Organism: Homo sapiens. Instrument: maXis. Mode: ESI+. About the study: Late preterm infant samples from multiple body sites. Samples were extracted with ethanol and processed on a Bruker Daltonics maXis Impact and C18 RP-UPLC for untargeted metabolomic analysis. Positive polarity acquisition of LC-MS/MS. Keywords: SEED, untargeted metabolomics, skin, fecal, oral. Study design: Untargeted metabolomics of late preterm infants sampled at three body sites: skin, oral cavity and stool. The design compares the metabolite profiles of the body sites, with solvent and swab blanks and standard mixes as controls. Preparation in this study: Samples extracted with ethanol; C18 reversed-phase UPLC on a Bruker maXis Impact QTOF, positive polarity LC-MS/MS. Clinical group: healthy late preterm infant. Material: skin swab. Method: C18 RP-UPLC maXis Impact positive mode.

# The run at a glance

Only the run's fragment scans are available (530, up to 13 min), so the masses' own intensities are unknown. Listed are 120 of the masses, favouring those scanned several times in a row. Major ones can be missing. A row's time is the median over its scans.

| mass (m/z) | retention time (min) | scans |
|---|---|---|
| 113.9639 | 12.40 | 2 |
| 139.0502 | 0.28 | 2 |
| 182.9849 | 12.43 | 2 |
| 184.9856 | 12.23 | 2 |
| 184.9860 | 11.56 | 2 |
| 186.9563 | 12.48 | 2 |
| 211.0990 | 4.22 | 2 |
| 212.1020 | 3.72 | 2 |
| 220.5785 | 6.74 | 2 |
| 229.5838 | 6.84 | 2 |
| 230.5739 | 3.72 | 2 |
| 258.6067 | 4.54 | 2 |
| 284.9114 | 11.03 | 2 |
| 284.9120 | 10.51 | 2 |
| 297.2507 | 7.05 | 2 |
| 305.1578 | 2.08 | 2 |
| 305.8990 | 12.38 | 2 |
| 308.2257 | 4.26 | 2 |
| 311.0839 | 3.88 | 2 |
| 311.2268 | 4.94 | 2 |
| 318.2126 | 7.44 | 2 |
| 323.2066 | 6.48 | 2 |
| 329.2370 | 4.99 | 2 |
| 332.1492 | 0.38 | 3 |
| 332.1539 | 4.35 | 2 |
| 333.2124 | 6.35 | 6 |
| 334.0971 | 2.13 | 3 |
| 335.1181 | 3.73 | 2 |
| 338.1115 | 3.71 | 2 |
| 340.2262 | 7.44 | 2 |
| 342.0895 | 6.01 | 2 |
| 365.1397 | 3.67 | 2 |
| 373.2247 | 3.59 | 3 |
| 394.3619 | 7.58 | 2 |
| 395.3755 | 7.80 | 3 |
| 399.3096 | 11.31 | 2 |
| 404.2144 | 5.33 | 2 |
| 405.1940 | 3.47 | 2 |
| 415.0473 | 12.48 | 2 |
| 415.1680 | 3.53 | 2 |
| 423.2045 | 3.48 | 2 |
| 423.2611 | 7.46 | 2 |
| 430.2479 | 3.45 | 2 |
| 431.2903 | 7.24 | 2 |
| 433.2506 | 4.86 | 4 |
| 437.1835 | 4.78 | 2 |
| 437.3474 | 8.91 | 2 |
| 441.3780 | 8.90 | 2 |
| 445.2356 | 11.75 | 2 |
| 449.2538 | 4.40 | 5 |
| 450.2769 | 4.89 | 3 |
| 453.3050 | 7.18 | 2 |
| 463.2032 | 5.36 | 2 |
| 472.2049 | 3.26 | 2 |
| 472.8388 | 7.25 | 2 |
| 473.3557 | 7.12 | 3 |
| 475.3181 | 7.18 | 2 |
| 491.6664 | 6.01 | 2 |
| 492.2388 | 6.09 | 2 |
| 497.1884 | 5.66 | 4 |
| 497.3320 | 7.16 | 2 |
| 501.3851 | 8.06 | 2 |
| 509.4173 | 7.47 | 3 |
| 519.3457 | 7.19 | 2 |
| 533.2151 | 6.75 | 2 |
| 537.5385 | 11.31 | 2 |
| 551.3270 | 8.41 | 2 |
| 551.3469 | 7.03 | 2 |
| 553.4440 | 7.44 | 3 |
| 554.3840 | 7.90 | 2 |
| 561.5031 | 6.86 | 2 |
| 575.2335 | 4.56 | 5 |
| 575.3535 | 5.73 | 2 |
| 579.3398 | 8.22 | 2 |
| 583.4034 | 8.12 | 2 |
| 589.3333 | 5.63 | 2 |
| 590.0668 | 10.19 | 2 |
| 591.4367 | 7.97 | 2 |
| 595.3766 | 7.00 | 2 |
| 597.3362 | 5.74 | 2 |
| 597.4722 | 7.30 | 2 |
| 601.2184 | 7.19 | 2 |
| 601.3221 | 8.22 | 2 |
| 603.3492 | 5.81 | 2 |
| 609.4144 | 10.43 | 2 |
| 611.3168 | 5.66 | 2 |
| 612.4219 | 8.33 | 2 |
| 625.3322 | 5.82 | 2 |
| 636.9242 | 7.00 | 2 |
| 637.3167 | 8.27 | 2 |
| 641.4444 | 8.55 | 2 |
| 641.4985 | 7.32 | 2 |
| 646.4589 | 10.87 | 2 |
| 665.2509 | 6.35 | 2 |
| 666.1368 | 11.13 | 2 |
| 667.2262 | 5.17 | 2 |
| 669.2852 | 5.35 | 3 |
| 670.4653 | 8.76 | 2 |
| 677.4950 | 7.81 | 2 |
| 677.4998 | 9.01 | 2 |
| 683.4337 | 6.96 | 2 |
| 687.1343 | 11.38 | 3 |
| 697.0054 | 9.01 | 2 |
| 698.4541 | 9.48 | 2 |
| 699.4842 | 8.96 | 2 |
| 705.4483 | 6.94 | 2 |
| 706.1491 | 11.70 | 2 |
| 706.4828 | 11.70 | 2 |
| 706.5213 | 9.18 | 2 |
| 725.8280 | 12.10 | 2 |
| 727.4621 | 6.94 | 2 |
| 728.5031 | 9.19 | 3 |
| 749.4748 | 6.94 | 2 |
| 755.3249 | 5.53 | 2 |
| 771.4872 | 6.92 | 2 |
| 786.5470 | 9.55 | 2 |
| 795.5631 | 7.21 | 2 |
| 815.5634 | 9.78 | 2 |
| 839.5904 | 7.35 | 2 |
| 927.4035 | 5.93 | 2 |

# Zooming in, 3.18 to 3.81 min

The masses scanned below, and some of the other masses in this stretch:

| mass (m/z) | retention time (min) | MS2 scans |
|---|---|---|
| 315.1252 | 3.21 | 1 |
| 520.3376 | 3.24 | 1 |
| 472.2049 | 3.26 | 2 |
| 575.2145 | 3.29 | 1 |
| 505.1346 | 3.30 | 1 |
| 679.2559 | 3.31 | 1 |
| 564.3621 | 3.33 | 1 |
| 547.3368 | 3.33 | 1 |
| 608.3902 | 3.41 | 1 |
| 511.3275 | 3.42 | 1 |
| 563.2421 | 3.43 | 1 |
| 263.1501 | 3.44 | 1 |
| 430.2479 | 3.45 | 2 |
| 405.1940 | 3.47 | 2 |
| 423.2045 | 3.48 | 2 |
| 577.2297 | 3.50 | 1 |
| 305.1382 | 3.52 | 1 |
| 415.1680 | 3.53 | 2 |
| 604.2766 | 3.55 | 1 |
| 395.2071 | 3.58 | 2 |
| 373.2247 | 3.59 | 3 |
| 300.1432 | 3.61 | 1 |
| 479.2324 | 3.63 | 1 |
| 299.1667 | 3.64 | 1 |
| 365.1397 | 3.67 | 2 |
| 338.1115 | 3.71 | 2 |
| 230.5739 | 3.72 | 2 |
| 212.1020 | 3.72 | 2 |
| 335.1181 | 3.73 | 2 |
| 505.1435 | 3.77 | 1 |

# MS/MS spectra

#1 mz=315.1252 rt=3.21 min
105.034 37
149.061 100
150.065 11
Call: Likely Diethylene glycol dibenzoate, O=C(OCCOCCOC(=O)c1ccccc1)c1ccccc1 or a close isomer (C18H18O5, [M+H]+). Estimated probability 0.89.
Peak assignments: m/z 105.034 C7H5O+; m/z 149.061 C9H9O2+
Possible structures for C18H18O5 [M+H]+ (probability): Diethylene glycol dibenzoate, O=C(OCCOCCOC(=O)c1ccccc1)c1ccccc1: 0.48; none of these: 0.52

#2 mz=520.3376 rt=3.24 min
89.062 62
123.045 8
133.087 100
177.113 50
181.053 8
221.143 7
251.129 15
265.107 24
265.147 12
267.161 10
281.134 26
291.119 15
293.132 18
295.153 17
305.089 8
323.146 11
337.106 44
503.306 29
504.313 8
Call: [M+NH4]+ of C22H46O12; best candidate, uncertain: undecaethylene glycol, OCCOCCOCCOCCOCCOCCOCCOCCOCCOCCOCCO. Estimated probability 0.57. Class: Organooxygen compounds.
Peak assignments: m/z 89.062 C4H9O2+; m/z 123.045 C7H7O2+; m/z 133.087 C6H13O3+; m/z 177.113 C8H17O4+; m/z 251.129 C14H19O4+; m/z 265.107 C14H17O5+; m/z 267.161 C15H23O4+; m/z 503.306 C22H47O12+ (NH3 lost)
Possible structures for C22H46O12 [M+NH4]+ (probability): undecaethylene glycol, OCCOCCOCCOCCOCCOCCOCCOCCOCCOCCOCCO: 0.57; CCOC(O)COCCOCCOCCOCCOCCOCCOCCOCCOCCO: 0.03; none of these: 0.40

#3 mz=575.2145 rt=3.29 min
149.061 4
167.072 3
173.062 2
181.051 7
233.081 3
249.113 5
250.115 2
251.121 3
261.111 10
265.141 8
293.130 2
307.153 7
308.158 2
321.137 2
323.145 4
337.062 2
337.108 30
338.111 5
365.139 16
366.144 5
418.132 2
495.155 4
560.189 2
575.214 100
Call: Likely Lyoniside, COc1cc(C2c3c(cc(OC)c(O)c3OC)CC(CO)C2COC2OCC(O)C(O)C2O)cc(OC)c1O or a close isomer (C27H36O12, [M+Na]+). This scan alone may not settle the call. Estimated probability 0.73.
Peak assignments: m/z 149.061 C9H9O2+; m/z 167.072 C9H11O3+; m/z 173.062 C11H9O2+; m/z 181.051 C9H9O4+; m/z 249.113 C14H17O4+; m/z 321.137 C17H21O6+; m/z 495.155 C23H27O12+ (C4H9Na lost); m/z 575.214 precursor
Possible structures for C27H36O12 [M+Na]+ (probability): Lyoniside, COc1cc(C2c3c(cc(OC)c(O)c3OC)CC(CO)C2COC2OCC(O)C(O)C2O)cc(OC)c1O: 0.21; COc1cc(C2c3c(cc(OC)c(OC4OCC(O)C(O)C4O)c3OC)CC(CO)C2CO)cc(OC)c1O: 0.04; none of these: 0.75

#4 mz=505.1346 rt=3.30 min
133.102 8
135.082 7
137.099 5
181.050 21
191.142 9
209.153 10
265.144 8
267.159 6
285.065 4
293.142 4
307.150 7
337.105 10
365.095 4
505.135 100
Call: Ion C22H26NaO12+, likely [M+Na]+ of C22H26O12; structure open. Estimated probability 0.92. Class: Tannins. This scan alone may not settle the call.
Peak assignments: m/z 133.102 C10H13+; m/z 135.082 C9H11O+; m/z 181.050 C9H9O4+; m/z 293.142 C16H21O5+; m/z 505.135 precursor
Possible structures for C22H26O12 [M+Na]+ (probability): COc1cc(OC2OC(COC(=O)c3cc(OC)c(O)c(OC)c3)C(O)C(O)C2O)ccc1O: 0.22; 4-Hydroxy-2-methoxyphenol 1-O-(6-O-syringoyl)glucoside, COc1cc(O)ccc1OC1OC(COC(=O)c2cc(OC)c(O)c(OC)c2)C(O)C(O)C1O: 0.20; none of these: 0.58

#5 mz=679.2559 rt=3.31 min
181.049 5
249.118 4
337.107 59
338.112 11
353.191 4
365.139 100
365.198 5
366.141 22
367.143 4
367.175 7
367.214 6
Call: Best ion formula, uncertain: C38H40NaO10+. This ion alone may not settle the call. Estimated probability 0.67.

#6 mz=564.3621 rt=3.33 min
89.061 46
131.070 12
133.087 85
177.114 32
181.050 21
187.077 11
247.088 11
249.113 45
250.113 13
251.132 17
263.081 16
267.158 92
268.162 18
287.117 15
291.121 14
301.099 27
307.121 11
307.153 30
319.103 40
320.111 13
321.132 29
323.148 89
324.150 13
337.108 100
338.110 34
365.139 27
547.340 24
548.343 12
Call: [M+NH4]+ of C24H50O13, probably dodecaethylene glycol, OCCOCCOCCOCCOCCOCCOCCOCCOCCOCCOCCOCCO.

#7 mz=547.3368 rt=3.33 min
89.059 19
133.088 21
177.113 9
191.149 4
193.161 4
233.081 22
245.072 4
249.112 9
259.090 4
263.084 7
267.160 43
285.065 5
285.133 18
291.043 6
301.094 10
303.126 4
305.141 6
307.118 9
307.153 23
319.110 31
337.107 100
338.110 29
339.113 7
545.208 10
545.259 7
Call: Comes out with scan 6, and the two masses fit one molecule, C24H50O13, as [M+NH4]+ there and [M+H]+ here. So this ion is probably C24H51O13+.

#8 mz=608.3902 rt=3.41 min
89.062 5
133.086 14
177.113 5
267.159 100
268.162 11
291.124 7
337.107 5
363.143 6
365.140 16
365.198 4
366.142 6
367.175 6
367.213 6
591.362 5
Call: [M+NH4]+ of C26H54O14; best candidate, uncertain: HO-PEG13-OH, OCCOCCOCCOCCOCCOCCOCCOCCOCCOCCOCCOCCOCCO. Estimated probability 0.68. Class: Organooxygen compounds.
Peak assignments: m/z 89.062 C4H9O2+; m/z 133.086 C6H13O3+; m/z 177.113 C8H17O4+; m/z 267.159 C15H23O4+; m/z 291.124 C16H19O5+; m/z 591.362 C26H55O14+ (NH3 lost)
Possible structures for C26H54O14 [M+NH4]+ (probability): HO-PEG13-OH, OCCOCCOCCOCCOCCOCCOCCOCCOCCOCCOCCOCCOCCO: 0.68; none of these: 0.32

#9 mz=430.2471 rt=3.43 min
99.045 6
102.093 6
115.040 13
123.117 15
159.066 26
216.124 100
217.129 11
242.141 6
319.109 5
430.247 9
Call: [M+H]+ of C21H35NO8, probably COC(=O)CCC(=O)OCCN1C(C)(C)CC(OC(=O)CCC(=O)OC)CC1(C)C. Estimated probability 0.78. Class: Carboxylic acids and derivatives.
Peak assignments: m/z 99.045 C5H7O2+; m/z 102.093 C5H12NO+; m/z 115.040 C5H7O3+ (*C(=O)CCC(=O)OC); m/z 123.117 C9H15+; m/z 159.066 C7H11O4+ (*CCOC(=O)CCC(=O)OC); m/z 216.124 C10H18NO4+; m/z 242.141 C12H20NO4+; m/z 430.247 precursor
Possible structures for C21H35NO8 [M+H]+ (probability): COC(=O)CCC(=O)OCCN1C(C)(C)CC(OC(=O)CCC(=O)OC)CC1(C)C: 0.78; none of these: 0.22

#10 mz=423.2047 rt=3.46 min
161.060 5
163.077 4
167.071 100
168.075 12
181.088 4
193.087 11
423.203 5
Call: [M+H]+ of C22H30O8; best candidate, uncertain: 5,5'-Dimethoxysecoisolariciresinol, COc1cc(CC(CO)C(CO)Cc2cc(OC)c(O)c(OC)c2)cc(OC)c1O. This scan alone may not settle the call. Estimated probability 0.53.
Peak assignments: m/z 161.060 C10H9O2+; m/z 163.077 C10H11O2+; m/z 167.071 C9H11O3+; m/z 181.088 C10H13O3+; m/z 193.087 C11H13O3+; m/z 423.203 precursor
Possible structures for C22H30O8 [M+H]+ (probability): 5,5'-Dimethoxysecoisolariciresinol, COc1cc(CC(CO)C(CO)Cc2cc(OC)c(O)c(OC)c2)cc(OC)c1O: 0.53; COc1cc(CC(O)C(O)CC(O)CCc2cc(OC)c(O)c(OC)c2)ccc1O: 0.03; none of these: 0.44

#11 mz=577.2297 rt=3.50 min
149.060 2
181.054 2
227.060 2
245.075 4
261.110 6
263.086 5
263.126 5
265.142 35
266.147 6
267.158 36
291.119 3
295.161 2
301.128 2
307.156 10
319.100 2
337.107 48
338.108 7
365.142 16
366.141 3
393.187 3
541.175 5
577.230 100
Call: Tentatively Ssioriside, COc1cc(CC(CO)C(COC2OCC(O)C(O)C2O)Cc2cc(OC)c(O)c(OC)c2)cc(OC)c1O or a related isomer (C27H38O12, [M+Na]+). This ion alone may not settle the call. Estimated probability 0.51.
Peak assignments: m/z 149.060 C9H9O2+; m/z 307.156 C17H23O5+; m/z 337.107 C18H18NaO5+; m/z 577.230 precursor

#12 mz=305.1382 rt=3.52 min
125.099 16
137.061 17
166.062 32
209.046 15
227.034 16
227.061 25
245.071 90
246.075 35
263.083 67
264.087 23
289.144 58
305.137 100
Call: Best ion formula, uncertain: C15H22NaO5+. This scan alone may not settle the call. Some main peaks are unassigned, so the spectrum may be mixed.

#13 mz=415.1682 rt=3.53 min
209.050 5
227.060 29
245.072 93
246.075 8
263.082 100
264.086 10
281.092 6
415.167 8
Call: Best ion formula, uncertain: C30H23O2+. Possibly formed in the source. Some main peaks are unassigned, so the spectrum may be mixed.

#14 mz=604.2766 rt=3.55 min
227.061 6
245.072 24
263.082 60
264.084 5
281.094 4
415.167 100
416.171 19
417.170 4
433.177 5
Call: Best ion formula, uncertain: C30H39N5NaO7+. This ion alone may not settle the call. Estimated probability 0.74.

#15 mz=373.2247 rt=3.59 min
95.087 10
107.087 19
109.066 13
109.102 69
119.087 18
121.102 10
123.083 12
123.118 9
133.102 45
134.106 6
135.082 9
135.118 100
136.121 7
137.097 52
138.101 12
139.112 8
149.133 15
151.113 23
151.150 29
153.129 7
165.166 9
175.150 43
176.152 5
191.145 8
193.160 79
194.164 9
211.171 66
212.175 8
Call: Ion C19H33O7+, likely [M+H]+ of C19H32O7; structure open. Estimated probability 0.97.
Peak assignments: m/z 95.087 C7H11+; m/z 107.087 C8H11+; m/z 109.066 C7H9O+; m/z 109.102 C8H13+; m/z 119.087 C9H11+; m/z 121.102 C9H13+; m/z 123.083 C8H11O+; m/z 123.118 C9H15+; m/z 133.102 C10H13+; m/z 135.082 C9H11O+; m/z 135.118 C10H15+; m/z 137.097 C9H13O+; m/z 139.112 C9H15O+; m/z 149.133 C11H17+; m/z 151.113 C10H15O+; m/z 151.150 C11H19+; m/z 153.129 C10H17O+; m/z 165.166 C12H21+; m/z 175.150 C13H19+; m/z 191.145 C13H19O+; m/z 193.160 C13H21O+; m/z 211.171 C13H23O2+
Possible structures for C19H32O7 [M+H]+ (probability): CC1=CC(=O)CC(C)(C)C1CCC(C)OC1OC(CO)C(O)C(O)C1O: 0.12; none of these: 0.88

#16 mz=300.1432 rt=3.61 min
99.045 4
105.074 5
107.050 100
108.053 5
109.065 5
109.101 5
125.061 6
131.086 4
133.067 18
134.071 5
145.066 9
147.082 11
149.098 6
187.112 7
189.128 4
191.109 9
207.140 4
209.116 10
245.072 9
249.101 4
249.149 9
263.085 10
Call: Probably not a sample metabolite as such: calcium adduct ion, CaC17H24O2+. Estimated probability 0.54.

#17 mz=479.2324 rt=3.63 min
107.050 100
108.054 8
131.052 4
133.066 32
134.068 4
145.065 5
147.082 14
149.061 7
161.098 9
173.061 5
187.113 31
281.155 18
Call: Tentatively OCC1OC(OC(CCc2ccc(O)cc2)CC(O)CCc2ccc(O)cc2)C(O)C(O)C1O or a related isomer (C25H34O9, [M+H]+). Estimated probability 0.51.
Peak assignments: m/z 107.050 C7H7O+; m/z 133.066 C9H9O+; m/z 145.065 C10H9O+; m/z 147.082 C10H11O+; m/z 149.061 C9H9O2+; m/z 161.098 C11H13O+; m/z 173.061 C11H9O2+; m/z 187.113 C13H15O+; m/z 281.155 C19H21O2+
Possible structures for C25H34O9 [M+H]+ (probability): OCC1OC(OC(CCc2ccc(O)cc2)CC(O)CCc2ccc(O)cc2)C(O)C(O)C1O: 0.32; OCC1OC(OC(CCc2ccc(O)cc2)C(O)CCCc2ccc(O)cc2)C(O)C(O)C1O: 0.04; none of these: 0.64

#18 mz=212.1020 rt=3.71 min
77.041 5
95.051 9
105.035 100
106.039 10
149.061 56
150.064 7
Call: [M+H]+ of C11H14O4; best candidate, uncertain: 2-(2-Hydroxyethoxy)ethyl benzoate, O=C(OCCOCCO)c1ccccc1. Estimated probability 0.65. Class: Benzene and substituted derivatives. What was isolated is the M+1 isotope of that ion.

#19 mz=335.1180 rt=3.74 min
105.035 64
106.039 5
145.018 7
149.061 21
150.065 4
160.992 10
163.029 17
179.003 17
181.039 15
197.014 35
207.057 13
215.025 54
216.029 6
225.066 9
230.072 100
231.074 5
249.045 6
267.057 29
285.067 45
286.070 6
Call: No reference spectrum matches. Formula candidates: C15H19N4O3S+, score 0.45. Neutral losses: C5H8 to 267.057.

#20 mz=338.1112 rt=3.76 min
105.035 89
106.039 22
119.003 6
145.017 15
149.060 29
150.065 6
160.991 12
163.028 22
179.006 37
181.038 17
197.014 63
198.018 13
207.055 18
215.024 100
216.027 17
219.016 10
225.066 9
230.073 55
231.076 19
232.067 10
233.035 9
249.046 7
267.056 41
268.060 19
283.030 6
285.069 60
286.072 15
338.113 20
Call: Best ion formula, uncertain: C18H18NaO5+. What was isolated is the M+1 isotope of that ion.

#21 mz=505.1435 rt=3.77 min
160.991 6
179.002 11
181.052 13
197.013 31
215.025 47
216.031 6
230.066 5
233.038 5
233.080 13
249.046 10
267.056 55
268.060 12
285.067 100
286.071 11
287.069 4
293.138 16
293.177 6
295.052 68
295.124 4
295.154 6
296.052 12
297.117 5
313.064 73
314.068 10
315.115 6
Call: Probably not a sample metabolite as such: iron adduct ion, FeC17H34N2O10Na+. Estimated probability 0.68.

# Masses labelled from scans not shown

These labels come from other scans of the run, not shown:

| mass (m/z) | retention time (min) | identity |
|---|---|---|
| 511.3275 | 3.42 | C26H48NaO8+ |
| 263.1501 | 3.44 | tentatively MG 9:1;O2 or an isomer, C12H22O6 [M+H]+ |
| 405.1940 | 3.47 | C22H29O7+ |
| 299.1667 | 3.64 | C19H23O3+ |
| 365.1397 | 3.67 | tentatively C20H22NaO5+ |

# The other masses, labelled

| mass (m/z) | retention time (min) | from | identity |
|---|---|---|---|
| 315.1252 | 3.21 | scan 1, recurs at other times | likely Diethylene glycol dibenzoate or an isomer, C18H18O5 [M+H]+, usually a lab contaminant (perhaps background, or a peak's tail) |
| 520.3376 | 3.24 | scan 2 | tentatively undecaethylene glycol, C22H46O12 [M+NH4]+, usually a lab contaminant |
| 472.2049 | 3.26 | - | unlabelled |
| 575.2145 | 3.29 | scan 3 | likely Lyoniside or an isomer, C27H36O12 [M+Na]+ |
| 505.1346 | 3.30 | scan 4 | probably C22H26O12 [M+Na]+ |
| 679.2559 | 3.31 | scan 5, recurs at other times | tentatively C38H40NaO10+ (perhaps background, or a peak's tail) |
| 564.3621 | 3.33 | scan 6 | likely dodecaethylene glycol, C24H50O13 [M+NH4]+, usually a lab contaminant |
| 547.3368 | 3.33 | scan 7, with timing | probably [M+H]+ of the molecule that gives 564.3621 (likely dodecaethylene glycol), usually a lab contaminant |
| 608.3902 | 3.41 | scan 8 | tentatively HO-PEG13-OH, C26H54O14 [M+NH4]+, usually a lab contaminant |
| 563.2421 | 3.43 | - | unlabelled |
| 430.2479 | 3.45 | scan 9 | likely COC(=O)CCC(=O)OCCN1C(C)(C)CC(OC(=O)CCC(=O)OC)CC1(C)C, C21H35NO8 [M+H]+, usually a lab contaminant |
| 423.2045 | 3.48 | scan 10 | tentatively 5,5'-Dimethoxysecoisolariciresinol, C22H30O8 [M+H]+ |
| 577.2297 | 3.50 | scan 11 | tentatively Ssioriside or an isomer, C27H38O12 [M+Na]+ |
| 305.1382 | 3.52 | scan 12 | tentatively C15H22NaO5+ (the spectrum may be mixed) |
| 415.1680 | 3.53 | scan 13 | tentatively C30H23O2+ (the spectrum may be mixed) |
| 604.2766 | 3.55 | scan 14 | tentatively C30H39N5NaO7+ |
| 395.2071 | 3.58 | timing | probably [M+Na]+ of the molecule that gives 373.2247 (C19H32O7) |
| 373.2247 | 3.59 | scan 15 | probably C19H32O7 [M+H]+ |
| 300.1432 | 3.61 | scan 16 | probably a calcium adduct ion |
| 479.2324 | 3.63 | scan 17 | tentatively OCC1OC(OC(CCc2ccc(O)cc2)CC(O)CCc2ccc(O)cc2)C(O)C(O)C1O or an isomer, C25H34O9 [M+H]+ |
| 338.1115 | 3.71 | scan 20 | perhaps an isotope peak of C18H18NaO5+ |
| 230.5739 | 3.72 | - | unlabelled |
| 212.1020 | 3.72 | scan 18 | perhaps an isotope peak of C11H15O4+ |
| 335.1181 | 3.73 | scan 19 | unlabelled |
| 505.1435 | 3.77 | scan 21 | probably an iron adduct ion |

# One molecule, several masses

- At 3.33 min, 2 masses probably come from one molecule, likely dodecaethylene glycol (C24H50O13), usually a lab contaminant: 564.3621 [M+NH4]+ and 547.3368 [M+H]+.
- At 3.59 min, 2 masses probably come from one molecule, C19H32O7: 373.2247 [M+H]+ and 395.2071 [M+Na]+.